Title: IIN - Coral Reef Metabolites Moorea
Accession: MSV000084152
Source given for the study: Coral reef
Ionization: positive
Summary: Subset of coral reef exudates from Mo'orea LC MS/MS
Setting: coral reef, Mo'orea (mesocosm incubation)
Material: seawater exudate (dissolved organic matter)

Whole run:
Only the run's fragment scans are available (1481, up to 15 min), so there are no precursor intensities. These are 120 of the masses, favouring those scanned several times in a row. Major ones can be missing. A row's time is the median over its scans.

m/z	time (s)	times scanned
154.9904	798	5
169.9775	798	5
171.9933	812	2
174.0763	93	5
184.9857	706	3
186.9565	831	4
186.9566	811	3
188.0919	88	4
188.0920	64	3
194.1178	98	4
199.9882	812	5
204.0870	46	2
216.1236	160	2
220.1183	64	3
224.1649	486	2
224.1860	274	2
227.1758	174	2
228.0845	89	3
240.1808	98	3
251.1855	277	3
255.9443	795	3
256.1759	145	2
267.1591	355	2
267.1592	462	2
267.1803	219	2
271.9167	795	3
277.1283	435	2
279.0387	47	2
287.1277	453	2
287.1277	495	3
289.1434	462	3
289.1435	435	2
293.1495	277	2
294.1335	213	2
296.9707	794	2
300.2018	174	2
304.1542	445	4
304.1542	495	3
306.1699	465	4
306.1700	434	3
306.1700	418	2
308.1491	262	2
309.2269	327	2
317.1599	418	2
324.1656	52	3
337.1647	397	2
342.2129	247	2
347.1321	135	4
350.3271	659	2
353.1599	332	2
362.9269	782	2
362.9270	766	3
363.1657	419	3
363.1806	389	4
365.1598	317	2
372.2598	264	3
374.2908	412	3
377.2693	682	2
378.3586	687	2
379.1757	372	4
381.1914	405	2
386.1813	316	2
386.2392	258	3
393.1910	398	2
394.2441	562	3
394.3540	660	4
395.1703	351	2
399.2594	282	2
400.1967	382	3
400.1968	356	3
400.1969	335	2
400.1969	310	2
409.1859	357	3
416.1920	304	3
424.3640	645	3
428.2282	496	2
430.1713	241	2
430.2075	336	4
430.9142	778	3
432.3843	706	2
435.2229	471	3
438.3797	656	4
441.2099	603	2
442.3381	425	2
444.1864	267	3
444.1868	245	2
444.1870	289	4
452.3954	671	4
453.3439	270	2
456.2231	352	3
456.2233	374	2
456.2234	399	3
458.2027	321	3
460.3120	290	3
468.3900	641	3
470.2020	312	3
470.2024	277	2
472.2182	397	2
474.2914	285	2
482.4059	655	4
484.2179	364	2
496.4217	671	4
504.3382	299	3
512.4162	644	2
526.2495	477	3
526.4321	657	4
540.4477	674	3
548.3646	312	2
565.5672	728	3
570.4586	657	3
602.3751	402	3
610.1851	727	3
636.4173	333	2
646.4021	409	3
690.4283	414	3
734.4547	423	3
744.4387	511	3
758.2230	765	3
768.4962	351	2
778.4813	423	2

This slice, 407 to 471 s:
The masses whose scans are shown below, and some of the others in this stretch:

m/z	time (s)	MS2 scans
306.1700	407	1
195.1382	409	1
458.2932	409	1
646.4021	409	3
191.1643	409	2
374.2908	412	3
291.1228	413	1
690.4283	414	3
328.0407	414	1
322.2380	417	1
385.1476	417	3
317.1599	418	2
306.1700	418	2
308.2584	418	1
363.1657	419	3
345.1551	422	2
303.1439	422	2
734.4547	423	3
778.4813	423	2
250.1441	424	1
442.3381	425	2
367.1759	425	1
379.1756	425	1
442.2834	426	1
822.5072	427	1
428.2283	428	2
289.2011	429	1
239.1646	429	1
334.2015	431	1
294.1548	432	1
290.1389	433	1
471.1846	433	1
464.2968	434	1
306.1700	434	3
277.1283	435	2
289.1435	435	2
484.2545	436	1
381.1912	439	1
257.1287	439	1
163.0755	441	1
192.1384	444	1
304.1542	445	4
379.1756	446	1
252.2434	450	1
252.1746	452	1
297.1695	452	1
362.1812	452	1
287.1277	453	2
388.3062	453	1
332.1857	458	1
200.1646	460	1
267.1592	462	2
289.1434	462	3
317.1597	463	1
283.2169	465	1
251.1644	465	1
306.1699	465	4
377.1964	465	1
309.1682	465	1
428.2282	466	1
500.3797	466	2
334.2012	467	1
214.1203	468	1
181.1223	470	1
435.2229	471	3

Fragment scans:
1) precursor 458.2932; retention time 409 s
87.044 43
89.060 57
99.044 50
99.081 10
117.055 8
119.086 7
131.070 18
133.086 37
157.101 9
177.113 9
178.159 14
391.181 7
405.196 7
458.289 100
Tentative composition C27H40NO5+. Confidence 0.78.
Peaks: 87.044 C4H7O2+; 99.044 C5H7O2+; 99.081 C6H11O+; 117.055 C5H9O3+; 119.086 C9H11+; 131.070 C6H11O3+; 157.101 C12H13+; 178.159 C12H20N+; 458.289 C27H40NO5+ precursor

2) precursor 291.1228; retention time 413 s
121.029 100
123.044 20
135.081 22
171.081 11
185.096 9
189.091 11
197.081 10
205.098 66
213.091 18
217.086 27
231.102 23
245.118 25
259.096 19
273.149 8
C16H19O5+; most likely C16H18O5 as [M+H]+. No structure assigned. Confidence 0.84.
Peaks: 121.029 C7H5O2+; 123.044 C7H7O2+; 135.081 C9H11O+; 171.081 C12H11O+; 185.096 C13H13O+; 189.091 C12H13O2+; 197.081 C10H13O4+ loss of C6H6O; 213.091 C14H13O2+ loss of C2H6O3; 217.086 C13H13O3+ loss of C3H6O2; 231.102 C14H15O3+ loss of C2H4O2; 245.118 C15H17O3+ loss of CH2O2; 259.096 C15H15O4+ loss of CH4O

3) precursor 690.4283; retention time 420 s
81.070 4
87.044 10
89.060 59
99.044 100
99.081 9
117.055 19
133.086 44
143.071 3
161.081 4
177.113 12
C31H64NO15+; most likely C31H60O15 as [M+NH4]+. No structure assigned. Confidence 0.99.
Peaks: 81.070 C6H9+; 87.044 C4H7O2+; 89.060 C4H9O2+; 99.044 C5H7O2+; 99.081 C6H11O+; 117.055 C5H9O3+; 133.086 C6H13O3+; 161.081 C7H13O4+; 177.113 C8H17O4+
Chance of each structure for C31H60O15 [M+NH4]+: C#CCOCCOCCOCCOCCOCCOCCOCCOCCOCCOCCOCCOCCOCCOCCO: 19%; C=CC(=O)OCCOCCOCCOCCOCCOCCOCCOCCOCCOCCOCCOCCOCCOCC: 6%; not listed: 75%

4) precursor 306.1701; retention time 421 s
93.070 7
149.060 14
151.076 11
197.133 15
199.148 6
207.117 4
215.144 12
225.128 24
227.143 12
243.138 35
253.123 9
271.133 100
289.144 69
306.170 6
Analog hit: 11a-Hydroxy-4,4,9-trimethyl-9-vinyl-1,2,3,4,9,10,11,11a-octahydrodibenzo[c,e]oxepine-5,7-dione | C=CC1(C)C=C2C(=O)OC(=O)C3=C(CCCC3(C)C)C2(O)CC1 | [M+NH4]+ | delta -28.0313 | -C2H4. Likely C17H20O4, observed as [M+NH4]+. Treat the relationship as a lead only.
Peaks: 93.070 C7H9+; 197.133 C15H17+; 207.117 C16H15+; 225.128 C16H17O+; 227.143 C16H19O+ loss of CH5NO3; 243.138 C16H19O2+ loss of CH5NO2; 253.123 C17H17O2+ loss of 2 H2O + NH3; 271.133 C17H19O3+ loss of H2O + NH3; 289.144 C17H21O4+ loss of NH3; 306.170 C17H24NO4+ precursor

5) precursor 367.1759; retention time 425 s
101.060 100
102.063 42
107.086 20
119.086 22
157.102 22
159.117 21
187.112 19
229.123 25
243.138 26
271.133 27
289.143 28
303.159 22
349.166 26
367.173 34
C19H27O7+; most likely C19H26O7 as [M+H]+. No structure assigned. Confidence 0.93.
Peaks: 101.060 C5H9O2+; 107.086 C8H11+; 119.086 C9H11+; 157.102 C12H13+; 159.117 C12H15+; 187.112 C13H15O+; 229.123 C15H17O2+; 243.138 C16H19O2+; 271.133 C17H19O3+; 289.143 C17H21O4+ loss of C2H6O3; 303.159 C18H23O4+ loss of CH2O2 + H2O; 349.166 C19H25O6+ loss of H2O; 367.173 C19H27O7+ precursor

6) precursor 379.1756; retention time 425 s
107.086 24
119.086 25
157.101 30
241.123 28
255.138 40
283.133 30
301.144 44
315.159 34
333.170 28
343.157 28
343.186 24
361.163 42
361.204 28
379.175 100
C20H27O7+; most likely C20H26O7 as [M+H]+. No structure assigned. Confidence 0.93.
Peaks: 107.086 C8H11+; 119.086 C9H11+; 157.101 C12H13+; 241.123 C16H17O2+; 255.138 C17H19O2+; 283.133 C18H19O3+; 301.144 C18H21O4+ loss of C2H6O3; 315.159 C19H23O4+ loss of CH2O2 + H2O; 333.170 C19H25O5+ loss of CH2O2; 379.175 C20H27O7+ precursor

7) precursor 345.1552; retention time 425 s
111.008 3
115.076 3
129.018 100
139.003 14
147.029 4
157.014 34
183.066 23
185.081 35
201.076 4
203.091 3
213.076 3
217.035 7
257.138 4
Composition C16H25O8+; not identified further. Confidence 1.00.
Peaks: 129.018 C5H5O4+; 157.014 C6H5O5+; 183.066 C9H11O4+; 185.081 C9H13O4+; 217.035 C8H9O7+; 257.138 C13H21O5+ loss of C3H4O3

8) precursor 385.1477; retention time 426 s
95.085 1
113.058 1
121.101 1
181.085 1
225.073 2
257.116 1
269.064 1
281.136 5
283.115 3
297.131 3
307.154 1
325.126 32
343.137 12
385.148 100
C16H26NaO9+; most likely C16H26O9 as [M+Na]+. No structure assigned. This ion alone may not settle the call. Confidence 0.93.
Peaks: 113.058 C4H10NaO2+; 181.085 C8H14NaO3+; 225.073 C9H14NaO5+; 269.064 C10H14NaO7+; 281.136 C13H22NaO5+; 283.115 C12H20NaO6+; 297.131 C13H22NaO6+ loss of C3H4O3; 325.126 C14H22NaO7+ loss of C2H4O2; 343.137 C14H24NaO8+ loss of C2H2O; 385.148 C16H26NaO9+ precursor

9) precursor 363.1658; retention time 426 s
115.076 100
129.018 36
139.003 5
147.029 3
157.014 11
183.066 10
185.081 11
Appears at about the same time as scan 8, and together they fit one molecule, C16H26O9, as [M+Na]+ there and [M+H]+ here. So this ion is probably C16H27O9+.
Peaks: 115.076 C6H11O2+; 129.018 C5H5O4+; 157.014 C6H5O5+; 183.066 C9H11O4+; 185.081 C9H13O4+

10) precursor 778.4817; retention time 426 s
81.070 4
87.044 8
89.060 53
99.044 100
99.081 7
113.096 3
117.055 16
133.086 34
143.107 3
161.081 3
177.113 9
C35H72NO17+; most likely C35H68O17 as [M+NH4]+. No structure assigned. Confidence 0.99.
Peaks: 87.044 C4H7O2+; 89.060 C4H9O2+; 99.044 C5H7O2+; 99.081 C6H11O+; 117.055 C5H9O3+; 133.086 C6H13O3+; 177.113 C8H17O4+
Chance of each structure for C35H68O17 [M+NH4]+: C#CCOCCOCCOCCOCCOCCOCCOCCOCCOCCOCCOCCOCCOCCOCCOCCOCCO: 16%; not listed: 84%

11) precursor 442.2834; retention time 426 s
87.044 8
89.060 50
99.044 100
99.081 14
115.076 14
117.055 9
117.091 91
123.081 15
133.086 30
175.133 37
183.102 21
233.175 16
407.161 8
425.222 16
Low-mass fragments fit 133.086 C6H13O3+, 123.081 C8H11O+, 117.091 C6H13O2+, 117.055 C5H9O3+, 115.076 C6H11O2+, 99.081 C6H11O+, 99.044 C5H7O2+, 89.060 C4H9O2+, 87.044 C4H7O2+. Often a marker: 133.086 (polyethylene glycol unit), 89.060 (polyethylene glycol unit); isomers are possible. Tentative formulas, best first: C20H44NO7S+ 0.11.

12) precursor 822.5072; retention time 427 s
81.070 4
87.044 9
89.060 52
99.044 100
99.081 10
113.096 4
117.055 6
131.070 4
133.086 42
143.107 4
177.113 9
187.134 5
C37H76NO18+; most likely C37H72O18 as [M+NH4]+. No structure assigned. Confidence 0.90.
Peaks: 81.070 C6H9+; 87.044 C4H7O2+; 89.060 C4H9O2+; 99.044 C5H7O2+; 99.081 C6H11O+; 117.055 C5H9O3+; 133.086 C6H13O3+; 143.107 C8H15O2+; 177.113 C8H17O4+; 187.134 C10H19O3+

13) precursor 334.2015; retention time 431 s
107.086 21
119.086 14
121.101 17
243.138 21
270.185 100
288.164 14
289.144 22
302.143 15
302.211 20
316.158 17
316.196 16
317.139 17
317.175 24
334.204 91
Precursor loses NH3 to 317.175, C2H7N to 289.144, CH2O2 + H2O to 270.185, C3H9NO2 to 243.138. Tentative formulas, best first: C19H28NO4+ 0.58. If right, neutral C19H24O4, [M+NH4]+. Assuming C19H28NO4+: peaks explained: 317.175 C19H25O4+, 289.144 C17H21O4+, 270.185 C18H24NO+, 243.138 C16H19O2+, 121.101 C9H13+, 119.086 C9H11+, 107.086 C8H11+.

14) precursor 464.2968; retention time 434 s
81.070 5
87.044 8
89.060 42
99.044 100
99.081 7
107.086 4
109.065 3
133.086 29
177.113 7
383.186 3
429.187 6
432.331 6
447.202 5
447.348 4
Low-mass fragments fit 133.086 C6H13O3+, 99.081 C6H11O+, 99.044 C5H7O2+, 89.060 C4H9O2+, 87.044 C4H7O2+, 81.070 C6H9+. Often a marker: 133.086 (polyethylene glycol unit), 89.060 (polyethylene glycol unit); isomers are possible.

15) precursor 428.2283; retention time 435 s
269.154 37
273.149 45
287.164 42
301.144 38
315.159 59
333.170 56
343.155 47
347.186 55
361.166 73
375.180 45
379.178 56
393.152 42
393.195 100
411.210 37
C21H34NO8+; most likely C21H30O8 as [M+NH4]+. No structure assigned. Confidence 0.94.
Peaks: 269.154 C18H21O2+; 287.164 C18H23O3+; 301.144 C18H21O4+; 315.159 C19H23O4+; 333.170 C19H25O5+; 343.155 C20H23O5+; 347.186 C20H27O5+; 361.166 C20H25O6+; 375.180 C21H27O6+ loss of 2 H2O + NH3

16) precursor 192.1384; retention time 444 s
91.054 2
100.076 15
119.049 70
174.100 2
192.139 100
Tentatively DEET, CCN(CC)C(=O)c1cccc(C)c1 (C12H17NO, [M+H]+). Confidence 0.60.
Peaks: 100.076 C5H10NO+ loss of C7H8; 119.049 C8H7O+ loss of C4H11N; 192.139 C12H18NO+ precursor
Chance of each structure for C12H17NO [M+H]+: DEET, CCN(CC)C(=O)c1cccc(C)c1: 60%; N,N-diethyl-4-methylbenzamide, CCN(CC)C(=O)c1ccc(C)cc1: 7%; not listed: 33%

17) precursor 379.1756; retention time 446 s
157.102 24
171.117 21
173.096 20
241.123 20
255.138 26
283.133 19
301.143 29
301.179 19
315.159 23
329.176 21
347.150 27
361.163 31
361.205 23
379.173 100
C20H27O7+; most likely C20H26O7 as [M+H]+. No structure assigned. Confidence 0.86.
Peaks: 157.102 C12H13+; 171.117 C13H15+; 173.096 C12H13O+; 241.123 C16H17O2+; 255.138 C17H19O2+; 283.133 C18H19O3+; 301.143 C18H21O4+ loss of C2H6O3; 301.179 C19H25O3+ loss of CH2O4; 315.159 C19H23O4+ loss of CH2O2 + H2O; 347.150 C19H23O6+ loss of CH4O; 379.173 C20H27O7+ precursor

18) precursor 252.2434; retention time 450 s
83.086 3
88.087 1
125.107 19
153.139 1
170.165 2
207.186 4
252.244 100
Tentatively 2,3-dicyclohexyl-1,1-dimethylguanidine, CN(C)C(=NC1CCCCC1)NC1CCCCC1 (C15H29N3, [M+H]+). Confidence 0.51. Class: Organonitrogen compounds.
Peaks: 83.086 C6H11+; 125.107 C7H13N2+; 153.139 C9H17N2+ loss of C6H13N; 170.165 C9H20N3+ loss of C6H10; 207.186 C13H23N2+ loss of C2H7N; 252.244 C15H30N3+ precursor
Chance of each structure for C15H29N3 [M+H]+: 2,3-dicyclohexyl-1,1-dimethylguanidine, CN(C)C(=NC1CCCCC1)NC1CCCCC1: 51%; not listed: 49%

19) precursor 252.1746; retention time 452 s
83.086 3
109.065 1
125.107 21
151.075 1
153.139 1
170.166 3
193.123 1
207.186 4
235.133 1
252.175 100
Tentative formulas, best first: C10H26N3O2S+ 0.17.

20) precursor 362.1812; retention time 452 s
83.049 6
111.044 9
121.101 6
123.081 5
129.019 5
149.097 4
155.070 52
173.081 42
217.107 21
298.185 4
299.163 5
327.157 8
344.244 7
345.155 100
Tentatively 1,4,11,14-tetraoxacycloicosane-5,10,15,20-tetrone, O=C1CCCCC(=O)OCCOC(=O)CCCCC(=O)OCCO1 (C16H24O8, [M+NH4]+). Confidence 0.51.
Peaks: 83.049 C5H7O+; 111.044 C6H7O2+; 121.101 C9H13+; 123.081 C8H11O+; 129.019 C5H5O4+; 149.097 C10H13O+; 155.070 C8H11O3+; 173.081 C8H13O4+; 217.107 C10H17O5+; 345.155 C16H25O8+ loss of NH3
Chance of each structure for C16H24O8 [M+NH4]+: 1,4,11,14-tetraoxacycloicosane-5,10,15,20-tetrone, O=C1CCCCC(=O)OCCOC(=O)CCCCC(=O)OCCO1: 51%; 1,6,11,16-tetraoxacycloicosane-2,5,12,15-tetrone, O=C1CCC(=O)OCCCCOC(=O)CCC(=O)OCCCCO1: 3%; not listed: 46%

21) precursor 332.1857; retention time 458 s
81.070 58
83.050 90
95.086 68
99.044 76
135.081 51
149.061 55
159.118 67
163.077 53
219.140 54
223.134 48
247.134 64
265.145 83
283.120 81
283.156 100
Low-mass fragments fit 159.118 C12H15+, 135.081 C9H11O+, 99.044 C5H7O2+, 95.086 C7H11+, 83.050 C5H7O+, 81.070 C6H9+.

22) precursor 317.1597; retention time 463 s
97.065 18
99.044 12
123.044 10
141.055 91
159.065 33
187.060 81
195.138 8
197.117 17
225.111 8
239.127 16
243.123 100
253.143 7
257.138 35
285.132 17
C15H25O7+; most likely C15H24O7 as [M+H]+. No structure assigned. Confidence 0.90.
Peaks: 97.065 C6H9O+; 99.044 C5H7O2+; 123.044 C7H7O2+; 141.055 C7H9O3+; 159.065 C7H11O4+; 187.060 C8H11O5+; 195.138 C12H19O2+; 197.117 C11H17O3+; 243.123 C12H19O5+ loss of C3H6O2; 253.143 C14H21O4+ loss of CH2O2 + H2O; 257.138 C13H21O5+ loss of C2H4O2

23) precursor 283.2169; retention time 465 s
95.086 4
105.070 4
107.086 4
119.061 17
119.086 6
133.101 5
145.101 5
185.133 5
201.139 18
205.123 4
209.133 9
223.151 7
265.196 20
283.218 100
C19H27N2+; most likely C19H26N2 as [M+H]+. No structure assigned. This scan alone may not settle the call. Confidence 0.80.
Peaks: 95.086 C7H11+; 105.070 C8H9+; 107.086 C8H11+; 119.061 C7H7N2+; 119.086 C9H11+; 133.101 C10H13+; 145.101 C11H13+; 185.133 C14H17+ loss of C5H10N2; 201.139 C13H17N2+ loss of C6H10; 209.133 C16H17+ loss of C3H10N2; 283.218 C19H27N2+ precursor

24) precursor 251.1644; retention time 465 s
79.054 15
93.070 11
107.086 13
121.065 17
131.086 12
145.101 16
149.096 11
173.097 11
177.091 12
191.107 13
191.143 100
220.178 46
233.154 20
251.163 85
C15H23O3+; most likely C15H22O3 as [M+H]+. No structure assigned. Confidence 0.87.
Peaks: 79.054 C6H7+; 93.070 C7H9+; 107.086 C8H11+; 121.065 C8H9O+; 131.086 C10H11+; 145.101 C11H13+; 149.096 C10H13O+; 173.097 C12H13O+; 177.091 C11H13O2+ loss of C4H10O; 191.107 C12H15O2+ loss of C3H8O; 191.143 C13H19O+ loss of C2H4O2; 233.154 C15H21O2+ loss of H2O; 251.163 C15H23O3+ precursor

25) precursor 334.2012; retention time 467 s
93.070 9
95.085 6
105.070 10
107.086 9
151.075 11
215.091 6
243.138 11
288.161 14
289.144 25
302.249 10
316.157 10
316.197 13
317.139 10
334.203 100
Composition C19H28NO4+; not identified further. This scan alone may not settle the call. Confidence 0.96.
Peaks: 93.070 C7H9+; 95.085 C7H11+; 105.070 C8H9+; 107.086 C8H11+; 151.075 C9H11O2+; 243.138 C16H19O2+ loss of C3H9NO2; 289.144 C17H21O4+ loss of C2H7N; 334.203 C19H28NO4+ precursor

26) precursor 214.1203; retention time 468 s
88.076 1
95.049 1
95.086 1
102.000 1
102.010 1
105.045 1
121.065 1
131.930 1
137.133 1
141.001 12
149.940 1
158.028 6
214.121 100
Low-mass fragments fit 121.065 C8H9O+, 95.086 C7H11+, 95.049 C6H7O+, 88.076 C4H10NO+.

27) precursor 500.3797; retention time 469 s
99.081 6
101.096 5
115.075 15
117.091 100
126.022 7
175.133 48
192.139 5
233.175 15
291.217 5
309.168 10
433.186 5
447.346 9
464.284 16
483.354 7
[M+NH4]+ of C24H50O9; probably PPG (8), CC(O)COC(C)COC(C)COC(C)COC(C)COC(C)COC(C)COC(C)CO or a near isomer. Confidence 0.80. Class: Organooxygen compounds.
Peaks: 99.081 C6H11O+; 101.096 C6H13O+; 115.075 C6H11O2+; 117.091 C6H13O2+; 175.133 C9H19O3+; 192.139 C12H18NO+; 233.175 C12H25O4+; 483.354 C24H51O9+ loss of NH3
Chance of each structure for C24H50O9 [M+NH4]+: PPG (8), CC(O)COC(C)COC(C)COC(C)COC(C)COC(C)COC(C)COC(C)CO: 20%; not listed: 80%

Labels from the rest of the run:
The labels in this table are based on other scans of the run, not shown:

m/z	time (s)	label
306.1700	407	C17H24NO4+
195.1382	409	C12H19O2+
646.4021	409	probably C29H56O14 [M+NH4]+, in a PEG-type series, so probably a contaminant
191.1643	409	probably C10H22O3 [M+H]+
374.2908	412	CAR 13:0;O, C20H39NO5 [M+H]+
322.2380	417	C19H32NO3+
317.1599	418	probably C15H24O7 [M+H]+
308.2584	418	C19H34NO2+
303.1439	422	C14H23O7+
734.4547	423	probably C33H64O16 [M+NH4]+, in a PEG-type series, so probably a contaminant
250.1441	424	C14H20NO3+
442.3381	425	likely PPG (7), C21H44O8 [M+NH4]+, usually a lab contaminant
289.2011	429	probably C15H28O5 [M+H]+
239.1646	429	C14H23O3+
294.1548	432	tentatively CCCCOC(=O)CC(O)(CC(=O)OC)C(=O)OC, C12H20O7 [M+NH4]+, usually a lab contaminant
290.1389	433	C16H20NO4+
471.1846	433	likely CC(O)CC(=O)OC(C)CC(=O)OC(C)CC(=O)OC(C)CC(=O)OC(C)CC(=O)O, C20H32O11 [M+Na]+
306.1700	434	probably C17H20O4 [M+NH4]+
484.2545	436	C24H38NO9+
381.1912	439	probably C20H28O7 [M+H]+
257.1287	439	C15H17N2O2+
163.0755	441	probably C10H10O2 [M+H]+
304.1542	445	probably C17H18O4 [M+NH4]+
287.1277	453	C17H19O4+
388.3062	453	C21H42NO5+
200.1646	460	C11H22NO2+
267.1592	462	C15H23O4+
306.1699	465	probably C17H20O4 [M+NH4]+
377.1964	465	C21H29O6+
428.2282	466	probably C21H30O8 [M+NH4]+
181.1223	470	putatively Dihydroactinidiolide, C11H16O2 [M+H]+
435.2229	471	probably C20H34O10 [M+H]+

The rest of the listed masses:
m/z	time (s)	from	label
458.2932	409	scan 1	tentatively C27H40NO5+
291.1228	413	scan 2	probably C16H18O5 [M+H]+
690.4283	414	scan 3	probably C31H60O15 [M+NH4]+, in a PEG-type series, so probably a contaminant
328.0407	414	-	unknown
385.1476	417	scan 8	probably C16H26O9 [M+Na]+
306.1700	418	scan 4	probably C17H20O4 [M+NH4]+
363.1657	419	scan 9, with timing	probably [M+H]+ of the molecule that gives 385.1476 (C16H26O9)
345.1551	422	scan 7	C16H25O8+
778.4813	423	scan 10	probably C35H68O17 [M+NH4]+, in a PEG-type series, so probably a contaminant
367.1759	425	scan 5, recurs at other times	probably C19H26O7 [M+H]+ (perhaps background, or a peak's tail)
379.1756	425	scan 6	probably C20H26O7 [M+H]+
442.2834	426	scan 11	unknown
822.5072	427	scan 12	probably C37H72O18 [M+NH4]+, in a PEG-type series, so probably a contaminant
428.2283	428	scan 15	probably C21H30O8 [M+NH4]+
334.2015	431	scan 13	unknown
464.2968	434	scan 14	unknown
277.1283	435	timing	probably [M+H]+ of the molecule that gives 294.1548 (tentatively CCCCOC(=O)CC(O)(CC(=O)OC)C(=O)OC), usually a lab contaminant
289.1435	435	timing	probably [M+H]+ of the molecule that gives 306.1700 (C17H20O4)
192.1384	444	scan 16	tentatively DEET, C12H17NO [M+H]+
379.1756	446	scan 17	probably C20H26O7 [M+H]+
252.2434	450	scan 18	tentatively 2,3-dicyclohexyl-1,1-dimethylguanidine, C15H29N3 [M+H]+, usually a lab contaminant
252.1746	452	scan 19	unknown
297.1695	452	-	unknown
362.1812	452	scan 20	tentatively 1,4,11,14-tetraoxacycloicosane-5,10,15,20-tetrone, C16H24O8 [M+NH4]+, usually a lab contaminant
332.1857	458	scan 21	unknown
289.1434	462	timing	probably [M+H]+ of the molecule that gives 306.1699 (C17H20O4)
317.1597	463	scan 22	probably C15H24O7 [M+H]+
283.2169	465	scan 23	probably C19H26N2 [M+H]+
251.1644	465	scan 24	probably C15H22O3 [M+H]+
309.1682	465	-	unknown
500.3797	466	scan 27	likely PPG (8) or an isomer, C24H50O9 [M+NH4]+, usually a lab contaminant
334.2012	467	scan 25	probably C19H28NO4+
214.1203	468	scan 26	unknown

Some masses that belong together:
- At 417 s, 2 masses probably come from one molecule, C16H26O9: 385.1476 [M+Na]+ and 363.1657 [M+H]+.
- At 432 s, 2 masses probably come from one molecule, tentatively CCCCOC(=O)CC(O)(CC(=O)OC)C(=O)OC (C12H20O7), usually a lab contaminant: 294.1548 [M+NH4]+ and 277.1283 [M+H]+.
- At 434 s, 2 masses probably come from one molecule, C17H20O4: 306.1700 [M+NH4]+ and 289.1435 [M+H]+.
- At 465 s, 2 masses probably come from one molecule, C17H20O4: 306.1699 [M+NH4]+ and 289.1434 [M+H]+.